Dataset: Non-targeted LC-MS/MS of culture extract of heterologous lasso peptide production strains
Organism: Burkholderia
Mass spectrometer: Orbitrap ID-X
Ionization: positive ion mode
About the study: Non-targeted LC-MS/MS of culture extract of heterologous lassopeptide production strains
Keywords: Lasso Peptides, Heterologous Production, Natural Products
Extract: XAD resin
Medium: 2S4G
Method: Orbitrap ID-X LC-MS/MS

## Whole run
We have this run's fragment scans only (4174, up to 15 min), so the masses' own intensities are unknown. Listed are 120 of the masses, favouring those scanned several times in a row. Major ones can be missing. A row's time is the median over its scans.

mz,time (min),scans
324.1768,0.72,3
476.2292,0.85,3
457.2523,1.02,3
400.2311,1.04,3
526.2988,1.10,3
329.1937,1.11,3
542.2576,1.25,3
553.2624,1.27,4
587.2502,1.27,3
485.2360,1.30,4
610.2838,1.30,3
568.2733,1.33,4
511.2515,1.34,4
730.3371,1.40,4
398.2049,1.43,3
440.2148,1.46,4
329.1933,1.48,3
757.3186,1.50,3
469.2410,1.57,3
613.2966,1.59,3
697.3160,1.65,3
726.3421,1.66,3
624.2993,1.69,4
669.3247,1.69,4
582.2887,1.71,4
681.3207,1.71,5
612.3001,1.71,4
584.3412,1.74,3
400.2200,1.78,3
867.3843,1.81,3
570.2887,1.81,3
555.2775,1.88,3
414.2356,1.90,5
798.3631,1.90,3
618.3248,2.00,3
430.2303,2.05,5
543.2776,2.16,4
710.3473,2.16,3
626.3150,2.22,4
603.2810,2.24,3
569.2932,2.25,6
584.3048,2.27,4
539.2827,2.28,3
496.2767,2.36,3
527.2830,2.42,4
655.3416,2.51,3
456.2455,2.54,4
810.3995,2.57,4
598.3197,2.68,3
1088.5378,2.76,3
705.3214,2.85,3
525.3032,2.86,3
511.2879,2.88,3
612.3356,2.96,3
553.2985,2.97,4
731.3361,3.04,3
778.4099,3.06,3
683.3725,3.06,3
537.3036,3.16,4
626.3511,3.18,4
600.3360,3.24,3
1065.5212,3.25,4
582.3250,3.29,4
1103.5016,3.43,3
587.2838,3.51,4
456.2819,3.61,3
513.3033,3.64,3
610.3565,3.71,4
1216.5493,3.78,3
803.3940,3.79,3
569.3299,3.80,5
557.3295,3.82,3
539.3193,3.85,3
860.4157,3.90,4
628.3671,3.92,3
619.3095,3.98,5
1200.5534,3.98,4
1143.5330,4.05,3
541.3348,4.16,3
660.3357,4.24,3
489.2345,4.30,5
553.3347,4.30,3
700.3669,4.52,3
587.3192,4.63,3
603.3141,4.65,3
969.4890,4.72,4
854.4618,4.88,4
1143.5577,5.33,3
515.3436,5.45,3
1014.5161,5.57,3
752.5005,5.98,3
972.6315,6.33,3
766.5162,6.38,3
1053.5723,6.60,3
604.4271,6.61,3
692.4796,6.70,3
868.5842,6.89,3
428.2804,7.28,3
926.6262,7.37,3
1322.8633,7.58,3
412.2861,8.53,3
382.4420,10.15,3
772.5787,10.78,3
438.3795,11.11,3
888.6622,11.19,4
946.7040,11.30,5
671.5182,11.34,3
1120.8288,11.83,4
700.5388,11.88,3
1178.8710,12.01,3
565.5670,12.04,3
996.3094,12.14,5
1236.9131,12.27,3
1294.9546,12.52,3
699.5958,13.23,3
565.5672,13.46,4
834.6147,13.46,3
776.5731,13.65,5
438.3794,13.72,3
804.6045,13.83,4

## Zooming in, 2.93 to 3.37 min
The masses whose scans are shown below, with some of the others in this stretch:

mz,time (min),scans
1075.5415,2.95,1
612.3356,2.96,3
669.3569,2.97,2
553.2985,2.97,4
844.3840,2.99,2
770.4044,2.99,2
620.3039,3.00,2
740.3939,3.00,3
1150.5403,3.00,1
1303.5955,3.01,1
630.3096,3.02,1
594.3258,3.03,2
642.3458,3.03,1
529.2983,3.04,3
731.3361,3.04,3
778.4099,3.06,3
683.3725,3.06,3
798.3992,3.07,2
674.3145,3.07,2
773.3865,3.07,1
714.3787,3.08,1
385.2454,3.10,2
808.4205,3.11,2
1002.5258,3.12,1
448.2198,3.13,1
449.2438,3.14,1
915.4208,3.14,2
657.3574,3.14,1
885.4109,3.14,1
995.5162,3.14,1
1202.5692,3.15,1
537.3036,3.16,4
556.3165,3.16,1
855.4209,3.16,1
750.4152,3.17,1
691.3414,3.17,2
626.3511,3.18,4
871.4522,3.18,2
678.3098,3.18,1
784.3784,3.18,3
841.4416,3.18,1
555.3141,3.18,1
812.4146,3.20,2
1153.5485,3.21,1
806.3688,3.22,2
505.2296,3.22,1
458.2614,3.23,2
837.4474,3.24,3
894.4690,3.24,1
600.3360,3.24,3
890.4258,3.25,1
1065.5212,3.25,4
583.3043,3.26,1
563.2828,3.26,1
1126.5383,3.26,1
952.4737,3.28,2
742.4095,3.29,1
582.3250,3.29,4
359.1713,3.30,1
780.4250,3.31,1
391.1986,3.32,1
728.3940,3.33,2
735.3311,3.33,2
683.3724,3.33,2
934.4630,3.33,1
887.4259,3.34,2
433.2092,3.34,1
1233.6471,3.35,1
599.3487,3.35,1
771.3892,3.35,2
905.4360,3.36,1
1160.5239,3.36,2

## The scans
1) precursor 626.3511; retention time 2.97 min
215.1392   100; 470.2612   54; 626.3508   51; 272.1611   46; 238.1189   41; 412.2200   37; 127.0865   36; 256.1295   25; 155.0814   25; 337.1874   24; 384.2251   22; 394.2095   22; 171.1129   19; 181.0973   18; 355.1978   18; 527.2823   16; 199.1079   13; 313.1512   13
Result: Likely formula C28H47N7O9 ([M+H]+, ion C28H48N7O9+). Estimated probability 0.93.
Peak formulas, by exact mass:
171.1129 C8H15N2O2+
181.0973 C9H13N2O2+
199.1079 C9H15N2O3+
215.1392 C10H19N2O3+
238.1189 C11H16N3O3+
256.1295 C11H18N3O4+
313.1512 C13H21N4O5+
384.2251 C17H30N5O5+
394.2095 C18H28N5O5+
412.2200 C18H30N5O6+
470.2612 C21H36N5O7+
527.2823 C23H39N6O8+ (loss of C5H9NO)
626.3508 precursor

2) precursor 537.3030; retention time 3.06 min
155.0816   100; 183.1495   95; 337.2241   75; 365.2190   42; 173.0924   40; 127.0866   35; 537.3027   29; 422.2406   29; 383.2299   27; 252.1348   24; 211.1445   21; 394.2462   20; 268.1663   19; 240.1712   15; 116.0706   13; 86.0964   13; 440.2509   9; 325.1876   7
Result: Tentatively CCC(C)C(NC(=O)C1CCCN1C(=O)CNC(=O)C1CCCN1)C(=O)NCC(=O)N1CCCC1C(=O)O or a related isomer (C25H40N6O7, [M+H]+). Estimated probability 0.52.
Chance of each structure for C25H40N6O7 [M+H]+:
0.29 CCC(C)C(NC(=O)C1CCCN1C(=O)CNC(=O)C1CCCN1)C(=O)NCC(=O)N1CCCC1C(=O)O
0.07 CC(C)CC(NC(=O)C1CCCN1C(=O)CNC(=O)C1CCCN1)C(=O)NCC(=O)N1CCCC1C(=O)O (in silico)
0.64 none of these
Peak formulas, by exact mass:
86.0964 C5H12N+
116.0706 C5H10NO2+
173.0924 C7H13N2O3+
183.1495 C10H19N2O+
211.1445 C11H19N2O2+
240.1712 C12H22N3O2+
252.1348 C12H18N3O3+
268.1663 C13H22N3O3+
325.1876 C15H25N4O4+
337.2241 C17H29N4O3+
365.2190 C18H29N4O4+
383.2299 C18H31N4O5+
394.2462 C19H32N5O4+
422.2406 C20H32N5O5+
440.2509 C20H34N5O6+ (loss of C5H7NO)
537.3027 precursor

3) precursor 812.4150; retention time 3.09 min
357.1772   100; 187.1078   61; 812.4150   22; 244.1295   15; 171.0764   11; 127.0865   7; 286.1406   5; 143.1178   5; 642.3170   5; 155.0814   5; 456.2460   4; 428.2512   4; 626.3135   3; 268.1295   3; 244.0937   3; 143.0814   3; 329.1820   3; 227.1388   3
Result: By mass alone: 171.0764 C7H11N2O3+, 143.1178 C7H15N2O+.

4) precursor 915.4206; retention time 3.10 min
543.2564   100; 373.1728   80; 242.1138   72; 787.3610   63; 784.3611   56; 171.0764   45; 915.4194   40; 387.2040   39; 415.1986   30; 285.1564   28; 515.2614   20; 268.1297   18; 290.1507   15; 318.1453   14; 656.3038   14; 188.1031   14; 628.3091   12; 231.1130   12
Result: By mass alone: 171.0764 C7H11N2O3+.

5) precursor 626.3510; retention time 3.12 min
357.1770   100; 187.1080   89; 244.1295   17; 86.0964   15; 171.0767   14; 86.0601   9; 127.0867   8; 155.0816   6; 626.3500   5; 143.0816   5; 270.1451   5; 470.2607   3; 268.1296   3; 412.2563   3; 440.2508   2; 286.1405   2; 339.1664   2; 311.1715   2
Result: Likely formula C28H47N7O9 ([M+H]+, ion C28H48N7O9+). A better scan would help confirm this. Estimated probability 0.86.
Peak formulas, by exact mass:
86.0601 C4H8NO+
86.0964 C5H12N+
143.0816 C6H11N2O2+
171.0767 C7H11N2O3+
187.1080 C8H15N2O3+
244.1295 C10H18N3O4+
270.1451 C12H20N3O4+
357.1770 C15H25N4O6+
626.3500 precursor

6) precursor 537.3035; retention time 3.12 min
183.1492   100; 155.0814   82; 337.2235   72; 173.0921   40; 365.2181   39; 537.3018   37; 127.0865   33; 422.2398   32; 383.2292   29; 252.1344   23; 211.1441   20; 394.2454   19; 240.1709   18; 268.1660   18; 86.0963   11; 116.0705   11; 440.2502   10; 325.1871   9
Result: Tentatively CCC(C)C(NC(=O)C1CCCN1C(=O)CNC(=O)C1CCCN1)C(=O)NCC(=O)N1CCCC1C(=O)O or a related isomer (C25H40N6O7, [M+H]+). Estimated probability 0.52. Likely class: Polypeptides.
Chance of each structure for C25H40N6O7 [M+H]+:
0.29 CCC(C)C(NC(=O)C1CCCN1C(=O)CNC(=O)C1CCCN1)C(=O)NCC(=O)N1CCCC1C(=O)O
0.07 CC(C)CC(NC(=O)C1CCCN1C(=O)CNC(=O)C1CCCN1)C(=O)NCC(=O)N1CCCC1C(=O)O (in silico)
0.64 none of these
Peak formulas, by exact mass:
86.0963 C5H12N+
116.0705 C5H10NO2+
173.0921 C7H13N2O3+
183.1492 C10H19N2O+
211.1441 C11H19N2O2+
240.1709 C12H22N3O2+
252.1344 C12H18N3O3+
268.1660 C13H22N3O3+
325.1871 C15H25N4O4+
365.2181 C18H29N4O4+
383.2292 C18H31N4O5+
394.2454 C19H32N5O4+
422.2398 C20H32N5O5+
440.2502 C20H34N5O6+ (loss of C5H7NO)
537.3018 precursor

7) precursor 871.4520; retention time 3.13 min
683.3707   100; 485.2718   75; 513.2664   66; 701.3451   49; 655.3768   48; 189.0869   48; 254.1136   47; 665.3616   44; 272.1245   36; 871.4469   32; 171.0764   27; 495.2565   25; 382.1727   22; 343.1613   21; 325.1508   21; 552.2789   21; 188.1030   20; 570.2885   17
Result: By mass alone: 171.0764 C7H11N2O3+.

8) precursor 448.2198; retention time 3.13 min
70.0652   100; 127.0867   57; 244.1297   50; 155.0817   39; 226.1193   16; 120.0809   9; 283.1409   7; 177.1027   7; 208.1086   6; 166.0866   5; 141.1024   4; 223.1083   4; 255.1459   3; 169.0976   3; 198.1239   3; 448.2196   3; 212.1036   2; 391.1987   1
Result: Likely formula C21H29N5O6 ([M+H]+, ion C21H30N5O6+). Estimated probability 1.00. Likely class: Polypeptides.
Chance of each structure for C21H29N5O6 [M+H]+:
0.22 CC(NC(=O)C1CCCN1C(=O)CN)C(=O)NCC(=O)NC(Cc1ccccc1)C(=O)O (in silico)
0.78 none of these
Peak formulas, by exact mass:
70.0652 C4H8N+
120.0809 C8H10N+
141.1024 C7H13N2O+
166.0866 C9H12NO2+
177.1027 C10H13N2O+
208.1086 C10H14N3O2+
226.1193 C10H16N3O3+
244.1297 C10H18N3O4+
283.1409 C12H19N4O4+
448.2196 precursor

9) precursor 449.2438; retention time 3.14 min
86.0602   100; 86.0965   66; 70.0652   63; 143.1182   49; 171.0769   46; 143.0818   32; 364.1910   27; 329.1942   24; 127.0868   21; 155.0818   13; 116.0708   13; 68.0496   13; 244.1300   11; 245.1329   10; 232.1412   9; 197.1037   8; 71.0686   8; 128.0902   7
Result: Best ion formula, uncertain: C19H37N4O6S+. Another ion of the same compound would help confirm this. Estimated probability 0.60.
Peak formulas, by exact mass:
68.0496 C4H6N+
70.0652 C4H8N+
86.0602 C4H8NO+
86.0965 C5H12N+
116.0708 C5H10NO2+
143.0818 C6H11N2O2+
143.1182 C7H15N2O+
171.0769 C7H11N2O3+
197.1037 C8H13N4O2+
244.1300 C10H18N3O4+
329.1942 C15H27N3O5+•
364.1910 C15H30N3O5S+ (loss of C4H7NO)

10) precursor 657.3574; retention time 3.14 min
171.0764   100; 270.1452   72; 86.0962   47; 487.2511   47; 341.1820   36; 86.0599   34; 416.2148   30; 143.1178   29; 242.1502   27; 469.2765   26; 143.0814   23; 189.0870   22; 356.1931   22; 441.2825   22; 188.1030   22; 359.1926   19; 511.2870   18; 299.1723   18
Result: By mass alone: 171.0764 C7H11N2O3+, 143.1178 C7H15N2O+, 143.0814 C6H11N2O2+, 86.0962 C5H12N+, 86.0599 C4H8NO+. Commonly read as 86.0962 (leucine or isoleucine immonium), though other structures fit.

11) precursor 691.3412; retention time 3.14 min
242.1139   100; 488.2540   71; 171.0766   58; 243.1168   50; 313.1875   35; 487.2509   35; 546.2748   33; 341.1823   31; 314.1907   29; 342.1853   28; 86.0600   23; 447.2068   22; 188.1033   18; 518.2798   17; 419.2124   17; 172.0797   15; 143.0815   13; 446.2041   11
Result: Best ion formula, uncertain: C31H47N8O10+. Another ion of the same compound would help confirm this. Estimated probability 0.79.
Peak formulas, by exact mass:
86.0600 C4H8NO+
143.0815 C6H11N2O2+
171.0766 C7H11N2O3+
188.1033 C7H14N3O3+
242.1139 C10H16N3O4+
314.1907 C23H24N+
342.1853 C24H24NO+
447.2068 C16H29N7O8+•
487.2509 C20H35N6O8+
518.2798 C20H38N8O8+•
546.2748 C21H38N8O9+•

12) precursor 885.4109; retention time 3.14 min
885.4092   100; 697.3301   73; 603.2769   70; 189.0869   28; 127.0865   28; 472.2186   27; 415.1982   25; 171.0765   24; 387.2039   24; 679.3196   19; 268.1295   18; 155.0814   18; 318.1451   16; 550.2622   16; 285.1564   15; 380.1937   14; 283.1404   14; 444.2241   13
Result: By mass alone: 171.0765 C7H11N2O3+.

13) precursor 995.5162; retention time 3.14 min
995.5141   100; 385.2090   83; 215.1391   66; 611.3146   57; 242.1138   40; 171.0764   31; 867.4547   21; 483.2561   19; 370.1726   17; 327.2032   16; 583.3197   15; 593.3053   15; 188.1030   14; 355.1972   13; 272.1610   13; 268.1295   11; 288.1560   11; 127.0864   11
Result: By mass alone: 171.0764 C7H11N2O3+.

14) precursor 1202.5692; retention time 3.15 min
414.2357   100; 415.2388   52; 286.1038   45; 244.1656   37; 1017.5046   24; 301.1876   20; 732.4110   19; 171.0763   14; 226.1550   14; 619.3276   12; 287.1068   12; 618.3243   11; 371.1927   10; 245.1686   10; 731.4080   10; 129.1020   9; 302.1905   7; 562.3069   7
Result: By mass alone: 171.0763 C7H11N2O3+.

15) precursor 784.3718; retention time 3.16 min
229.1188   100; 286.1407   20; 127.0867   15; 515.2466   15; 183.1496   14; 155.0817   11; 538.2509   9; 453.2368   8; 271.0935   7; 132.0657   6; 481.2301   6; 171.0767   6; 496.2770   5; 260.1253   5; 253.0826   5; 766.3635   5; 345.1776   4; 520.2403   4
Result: By mass alone: 171.0767 C7H11N2O3+, 132.0657 C5H10NO3+.

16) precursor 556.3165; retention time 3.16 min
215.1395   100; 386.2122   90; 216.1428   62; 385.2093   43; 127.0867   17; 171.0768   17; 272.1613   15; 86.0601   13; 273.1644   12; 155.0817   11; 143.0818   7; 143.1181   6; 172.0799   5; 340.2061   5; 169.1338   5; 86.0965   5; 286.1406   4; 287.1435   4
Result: By mass alone: 171.0768 C7H11N2O3+, 143.1181 C7H15N2O+, 143.0818 C6H11N2O2+, 86.0601 C4H8NO+.

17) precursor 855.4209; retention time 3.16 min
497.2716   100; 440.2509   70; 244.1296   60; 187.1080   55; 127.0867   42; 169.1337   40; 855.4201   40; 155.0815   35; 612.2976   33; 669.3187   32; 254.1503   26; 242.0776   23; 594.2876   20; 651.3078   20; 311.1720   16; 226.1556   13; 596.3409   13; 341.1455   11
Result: By mass alone: 169.1337 C9H17N2O+.

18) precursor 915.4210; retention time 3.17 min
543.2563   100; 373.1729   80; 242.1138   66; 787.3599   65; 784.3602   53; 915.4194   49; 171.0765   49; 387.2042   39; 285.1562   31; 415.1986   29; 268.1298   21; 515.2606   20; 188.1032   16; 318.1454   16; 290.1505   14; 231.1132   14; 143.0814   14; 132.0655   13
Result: By mass alone: 171.0765 C7H11N2O3+, 143.0814 C6H11N2O2+, 132.0655 C5H10NO3+.

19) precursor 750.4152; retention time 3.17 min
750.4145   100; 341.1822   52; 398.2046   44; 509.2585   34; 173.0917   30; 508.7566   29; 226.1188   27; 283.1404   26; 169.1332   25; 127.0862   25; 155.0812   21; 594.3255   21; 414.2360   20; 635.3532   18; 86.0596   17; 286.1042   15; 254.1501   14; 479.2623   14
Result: By mass alone: 173.0917 C7H13N2O3+, 86.0596 C4H8NO+.

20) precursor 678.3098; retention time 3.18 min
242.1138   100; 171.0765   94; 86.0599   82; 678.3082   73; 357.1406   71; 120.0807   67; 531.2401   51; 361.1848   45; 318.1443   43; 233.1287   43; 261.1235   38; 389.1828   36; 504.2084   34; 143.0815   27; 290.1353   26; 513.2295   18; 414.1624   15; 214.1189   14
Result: Likely formula C30H43N7O11 ([M+H]+, ion C30H44N7O11+). Estimated probability 0.89. Likely class: Polypeptides.
Peak formulas, by exact mass:
86.0599 C4H8NO+
120.0807 C8H10N+
143.0815 C6H11N2O2+
171.0765 C7H11N2O3+
214.1189 C9H16N3O3+
233.1287 C13H17N2O2+
242.1138 C10H16N3O4+
261.1235 C14H17N2O3+
318.1443 C16H20N3O4+
389.1828 C19H25N4O5+
414.1624 C16H24N5O8+
504.2084 C23H30N5O8+
513.2295 C21H33N6O9+
531.2401 C21H35N6O10+
678.3082 precursor

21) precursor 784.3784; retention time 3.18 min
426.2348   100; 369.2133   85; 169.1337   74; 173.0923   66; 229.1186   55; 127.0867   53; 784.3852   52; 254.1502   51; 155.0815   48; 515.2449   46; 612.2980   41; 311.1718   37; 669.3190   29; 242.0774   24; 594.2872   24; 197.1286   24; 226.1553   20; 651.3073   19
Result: By mass alone: 173.0923 C7H13N2O3+, 169.1337 C9H17N2O+.

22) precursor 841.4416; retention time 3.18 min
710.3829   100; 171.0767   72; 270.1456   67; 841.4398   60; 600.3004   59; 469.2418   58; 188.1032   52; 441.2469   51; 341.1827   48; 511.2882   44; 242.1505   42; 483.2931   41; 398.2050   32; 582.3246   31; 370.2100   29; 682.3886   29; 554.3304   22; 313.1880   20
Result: By mass alone: 171.0767 C7H11N2O3+.

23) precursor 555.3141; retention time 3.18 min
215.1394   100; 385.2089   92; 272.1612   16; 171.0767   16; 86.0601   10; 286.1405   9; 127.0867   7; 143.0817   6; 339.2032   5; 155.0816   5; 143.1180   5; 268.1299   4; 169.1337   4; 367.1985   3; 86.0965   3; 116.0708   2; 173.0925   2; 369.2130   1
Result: Likely formula C25H42N6O8 ([M+H]+, ion C25H43N6O8+). Estimated probability 0.98.
Peak formulas, by exact mass:
86.0601 C4H8NO+
143.0817 C6H11N2O2+
143.1180 C7H15N2O+
171.0767 C7H11N2O3+
215.1394 C10H19N2O3+
272.1612 C12H22N3O4+
286.1405 C12H20N3O5+
339.2032 C16H27N4O4+
385.2089 C17H29N4O6+

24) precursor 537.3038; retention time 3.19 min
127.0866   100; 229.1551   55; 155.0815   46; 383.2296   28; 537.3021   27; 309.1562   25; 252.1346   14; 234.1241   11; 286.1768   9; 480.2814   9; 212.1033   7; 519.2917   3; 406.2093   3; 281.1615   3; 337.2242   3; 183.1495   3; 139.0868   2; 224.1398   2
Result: Likely formula C25H40N6O7 ([M+H]+, ion C25H41N6O7+). Estimated probability 1.00. Likely class: Polypeptides.
Chance of each structure for C25H40N6O7 [M+H]+:
0.09 CCC(C)C(NC(=O)C1CCCN1C(=O)CNC(=O)C1CCCN1C(=O)C1CCCN1C(=O)CN)C(=O)O (in silico)
0.03 CC(C)CC(NC(=O)C1CCCN1C(=O)CNC(=O)C1CCCN1C(=O)C1CCCN1C(=O)CN)C(=O)O (in silico)
0.88 none of these
Peak formulas, by exact mass:
212.1033 C9H14N3O3+
229.1551 C11H21N2O3+
234.1241 C12H16N3O2+
252.1346 C12H18N3O3+
286.1768 C13H24N3O4+
309.1562 C14H21N4O4+
383.2296 C18H31N4O5+
480.2814 C23H38N5O6+ (loss of C2H3NO)
537.3021 precursor

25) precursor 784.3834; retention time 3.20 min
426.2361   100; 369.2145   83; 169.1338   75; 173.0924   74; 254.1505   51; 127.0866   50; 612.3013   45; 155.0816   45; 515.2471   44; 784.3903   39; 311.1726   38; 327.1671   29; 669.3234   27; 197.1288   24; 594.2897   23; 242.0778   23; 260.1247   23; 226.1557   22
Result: By mass alone: 173.0924 C7H13N2O3+, 169.1338 C9H17N2O+.

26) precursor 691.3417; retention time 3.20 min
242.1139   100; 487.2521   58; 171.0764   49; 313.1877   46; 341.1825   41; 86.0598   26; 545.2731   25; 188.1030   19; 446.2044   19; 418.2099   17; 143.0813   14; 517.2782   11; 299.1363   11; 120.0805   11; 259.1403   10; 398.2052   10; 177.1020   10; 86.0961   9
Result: By mass alone: 171.0764 C7H11N2O3+, 143.0813 C6H11N2O2+, 120.0805 C8H10N+, 86.0961 C5H12N+, 86.0598 C4H8NO+.

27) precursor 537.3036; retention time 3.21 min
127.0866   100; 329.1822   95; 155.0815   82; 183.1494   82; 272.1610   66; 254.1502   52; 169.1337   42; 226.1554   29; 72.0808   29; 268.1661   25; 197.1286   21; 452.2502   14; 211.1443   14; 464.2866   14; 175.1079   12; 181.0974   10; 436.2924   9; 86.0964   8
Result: Likely formula C25H40N6O7 ([M+H]+, ion C25H41N6O7+). Estimated probability 0.85. Likely class: Polypeptides.
Peak formulas, by exact mass:
72.0808 C4H10N+
86.0964 C5H12N+
169.1337 C9H17N2O+
175.1079 C7H15N2O3+
181.0974 C9H13N2O2+
183.1494 C10H19N2O+
197.1286 C10H17N2O2+
211.1443 C11H19N2O2+
226.1554 C11H20N3O2+
254.1502 C12H20N3O3+
268.1661 C13H22N3O3+
272.1610 C12H22N3O4+
329.1822 C14H25N4O5+
436.2924 C22H38N5O4+
452.2502 C21H34N5O6+ (loss of C4H7NO)
464.2866 C23H38N5O5+ (loss of C2H3NO2)

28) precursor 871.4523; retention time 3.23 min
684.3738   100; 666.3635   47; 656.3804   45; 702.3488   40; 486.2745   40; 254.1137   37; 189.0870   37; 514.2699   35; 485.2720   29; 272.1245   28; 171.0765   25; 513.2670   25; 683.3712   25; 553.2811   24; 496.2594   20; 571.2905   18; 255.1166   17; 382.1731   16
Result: By mass alone: 171.0765 C7H11N2O3+.

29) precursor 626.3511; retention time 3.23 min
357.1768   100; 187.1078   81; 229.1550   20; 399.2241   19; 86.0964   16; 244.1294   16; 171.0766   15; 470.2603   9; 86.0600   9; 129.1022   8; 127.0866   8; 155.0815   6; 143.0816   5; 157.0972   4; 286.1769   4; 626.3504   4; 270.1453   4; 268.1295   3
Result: Best ion formula, uncertain: C28H48N7O9+. A better scan would help confirm this. Estimated probability 0.80.
Peak formulas, by exact mass:
86.0600 C4H8NO+
86.0964 C5H12N+
129.1022 C6H13N2O+
143.0816 C6H11N2O2+
157.0972 C7H13N2O2+
171.0766 C7H11N2O3+
187.1078 C8H15N2O3+
229.1550 C11H21N2O3+
244.1294 C10H18N3O4+
357.1768 C15H25N4O6+
399.2241 C18H31N4O6+
470.2603 C21H36N5O7+
626.3504 precursor

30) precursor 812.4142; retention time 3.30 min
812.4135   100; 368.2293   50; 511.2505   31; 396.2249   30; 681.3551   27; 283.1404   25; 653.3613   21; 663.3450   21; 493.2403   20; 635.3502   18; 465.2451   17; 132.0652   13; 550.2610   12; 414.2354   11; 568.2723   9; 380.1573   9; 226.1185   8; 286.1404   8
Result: By mass alone: 132.0652 C5H10NO3+.

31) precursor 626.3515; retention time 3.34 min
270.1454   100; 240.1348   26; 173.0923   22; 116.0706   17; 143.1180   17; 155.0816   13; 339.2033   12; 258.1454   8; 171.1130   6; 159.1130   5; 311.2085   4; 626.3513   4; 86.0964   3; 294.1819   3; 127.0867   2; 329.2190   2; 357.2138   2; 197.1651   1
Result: Likely formula C28H47N7O9 ([M+H]+, ion C28H48N7O9+). Estimated probability 0.76. Likely class: Polypeptides.
Peak formulas, by exact mass:
116.0706 C5H10NO2+
143.1180 C7H15N2O+
159.1130 C7H15N2O2+
171.1130 C8H15N2O2+
173.0923 C7H13N2O3+
240.1348 C11H18N3O3+
311.2085 C15H27N4O3+
339.2033 C16H27N4O4+
626.3513 precursor

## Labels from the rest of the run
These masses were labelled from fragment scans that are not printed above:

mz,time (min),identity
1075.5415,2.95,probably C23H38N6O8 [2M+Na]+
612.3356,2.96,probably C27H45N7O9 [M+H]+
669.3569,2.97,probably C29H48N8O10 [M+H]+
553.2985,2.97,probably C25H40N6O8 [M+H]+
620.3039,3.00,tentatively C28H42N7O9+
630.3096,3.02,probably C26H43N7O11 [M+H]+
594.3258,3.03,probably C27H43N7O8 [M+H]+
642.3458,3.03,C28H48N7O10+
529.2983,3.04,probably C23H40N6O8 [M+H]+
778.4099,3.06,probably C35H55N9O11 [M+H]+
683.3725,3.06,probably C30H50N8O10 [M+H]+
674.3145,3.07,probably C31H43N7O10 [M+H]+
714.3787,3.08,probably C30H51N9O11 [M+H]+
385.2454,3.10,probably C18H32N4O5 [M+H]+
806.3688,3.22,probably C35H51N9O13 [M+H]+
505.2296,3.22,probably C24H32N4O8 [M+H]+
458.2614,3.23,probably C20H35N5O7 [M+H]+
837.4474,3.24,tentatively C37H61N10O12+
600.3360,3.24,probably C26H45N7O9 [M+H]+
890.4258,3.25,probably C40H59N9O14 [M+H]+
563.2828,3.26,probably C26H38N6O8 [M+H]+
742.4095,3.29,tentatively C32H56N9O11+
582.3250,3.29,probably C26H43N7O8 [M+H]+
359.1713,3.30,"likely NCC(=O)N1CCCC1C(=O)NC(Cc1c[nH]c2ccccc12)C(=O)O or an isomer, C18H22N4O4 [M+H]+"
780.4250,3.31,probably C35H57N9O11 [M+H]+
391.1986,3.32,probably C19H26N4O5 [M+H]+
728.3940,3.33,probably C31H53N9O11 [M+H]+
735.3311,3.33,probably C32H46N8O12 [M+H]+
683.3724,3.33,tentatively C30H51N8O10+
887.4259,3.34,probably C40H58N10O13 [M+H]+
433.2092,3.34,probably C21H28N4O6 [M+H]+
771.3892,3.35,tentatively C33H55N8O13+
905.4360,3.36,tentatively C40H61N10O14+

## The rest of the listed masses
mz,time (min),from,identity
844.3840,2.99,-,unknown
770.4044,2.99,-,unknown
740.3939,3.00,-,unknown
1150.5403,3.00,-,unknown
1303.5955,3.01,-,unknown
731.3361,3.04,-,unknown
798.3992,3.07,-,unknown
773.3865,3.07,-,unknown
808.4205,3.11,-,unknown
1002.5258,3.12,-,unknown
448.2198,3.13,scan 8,probably C21H29N5O6 [M+H]+
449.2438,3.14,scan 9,tentatively C19H37N4O6S+
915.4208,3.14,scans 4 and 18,unknown
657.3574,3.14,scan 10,unknown
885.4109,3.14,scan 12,unknown
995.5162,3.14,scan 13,unknown
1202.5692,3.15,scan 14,unknown
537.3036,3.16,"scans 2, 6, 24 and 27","tentatively CCC(C)C(NC(=O)C1CCCN1C(=O)CNC(=O)C1CCCN1)C(=O)NCC(=O)N1CCCC1C(=O)O or an isomer, C25H40N6O7 [M+H]+"
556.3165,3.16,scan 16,unknown
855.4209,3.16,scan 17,unknown
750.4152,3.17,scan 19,unknown
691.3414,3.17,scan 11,tentatively C31H47N8O10+
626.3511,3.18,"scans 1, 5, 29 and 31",probably C28H47N7O9 [M+H]+
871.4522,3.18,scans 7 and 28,unknown
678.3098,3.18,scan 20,probably C30H43N7O11 [M+H]+
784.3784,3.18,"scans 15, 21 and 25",unknown
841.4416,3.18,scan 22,unknown
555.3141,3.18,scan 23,probably C25H42N6O8 [M+H]+
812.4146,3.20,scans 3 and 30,unknown
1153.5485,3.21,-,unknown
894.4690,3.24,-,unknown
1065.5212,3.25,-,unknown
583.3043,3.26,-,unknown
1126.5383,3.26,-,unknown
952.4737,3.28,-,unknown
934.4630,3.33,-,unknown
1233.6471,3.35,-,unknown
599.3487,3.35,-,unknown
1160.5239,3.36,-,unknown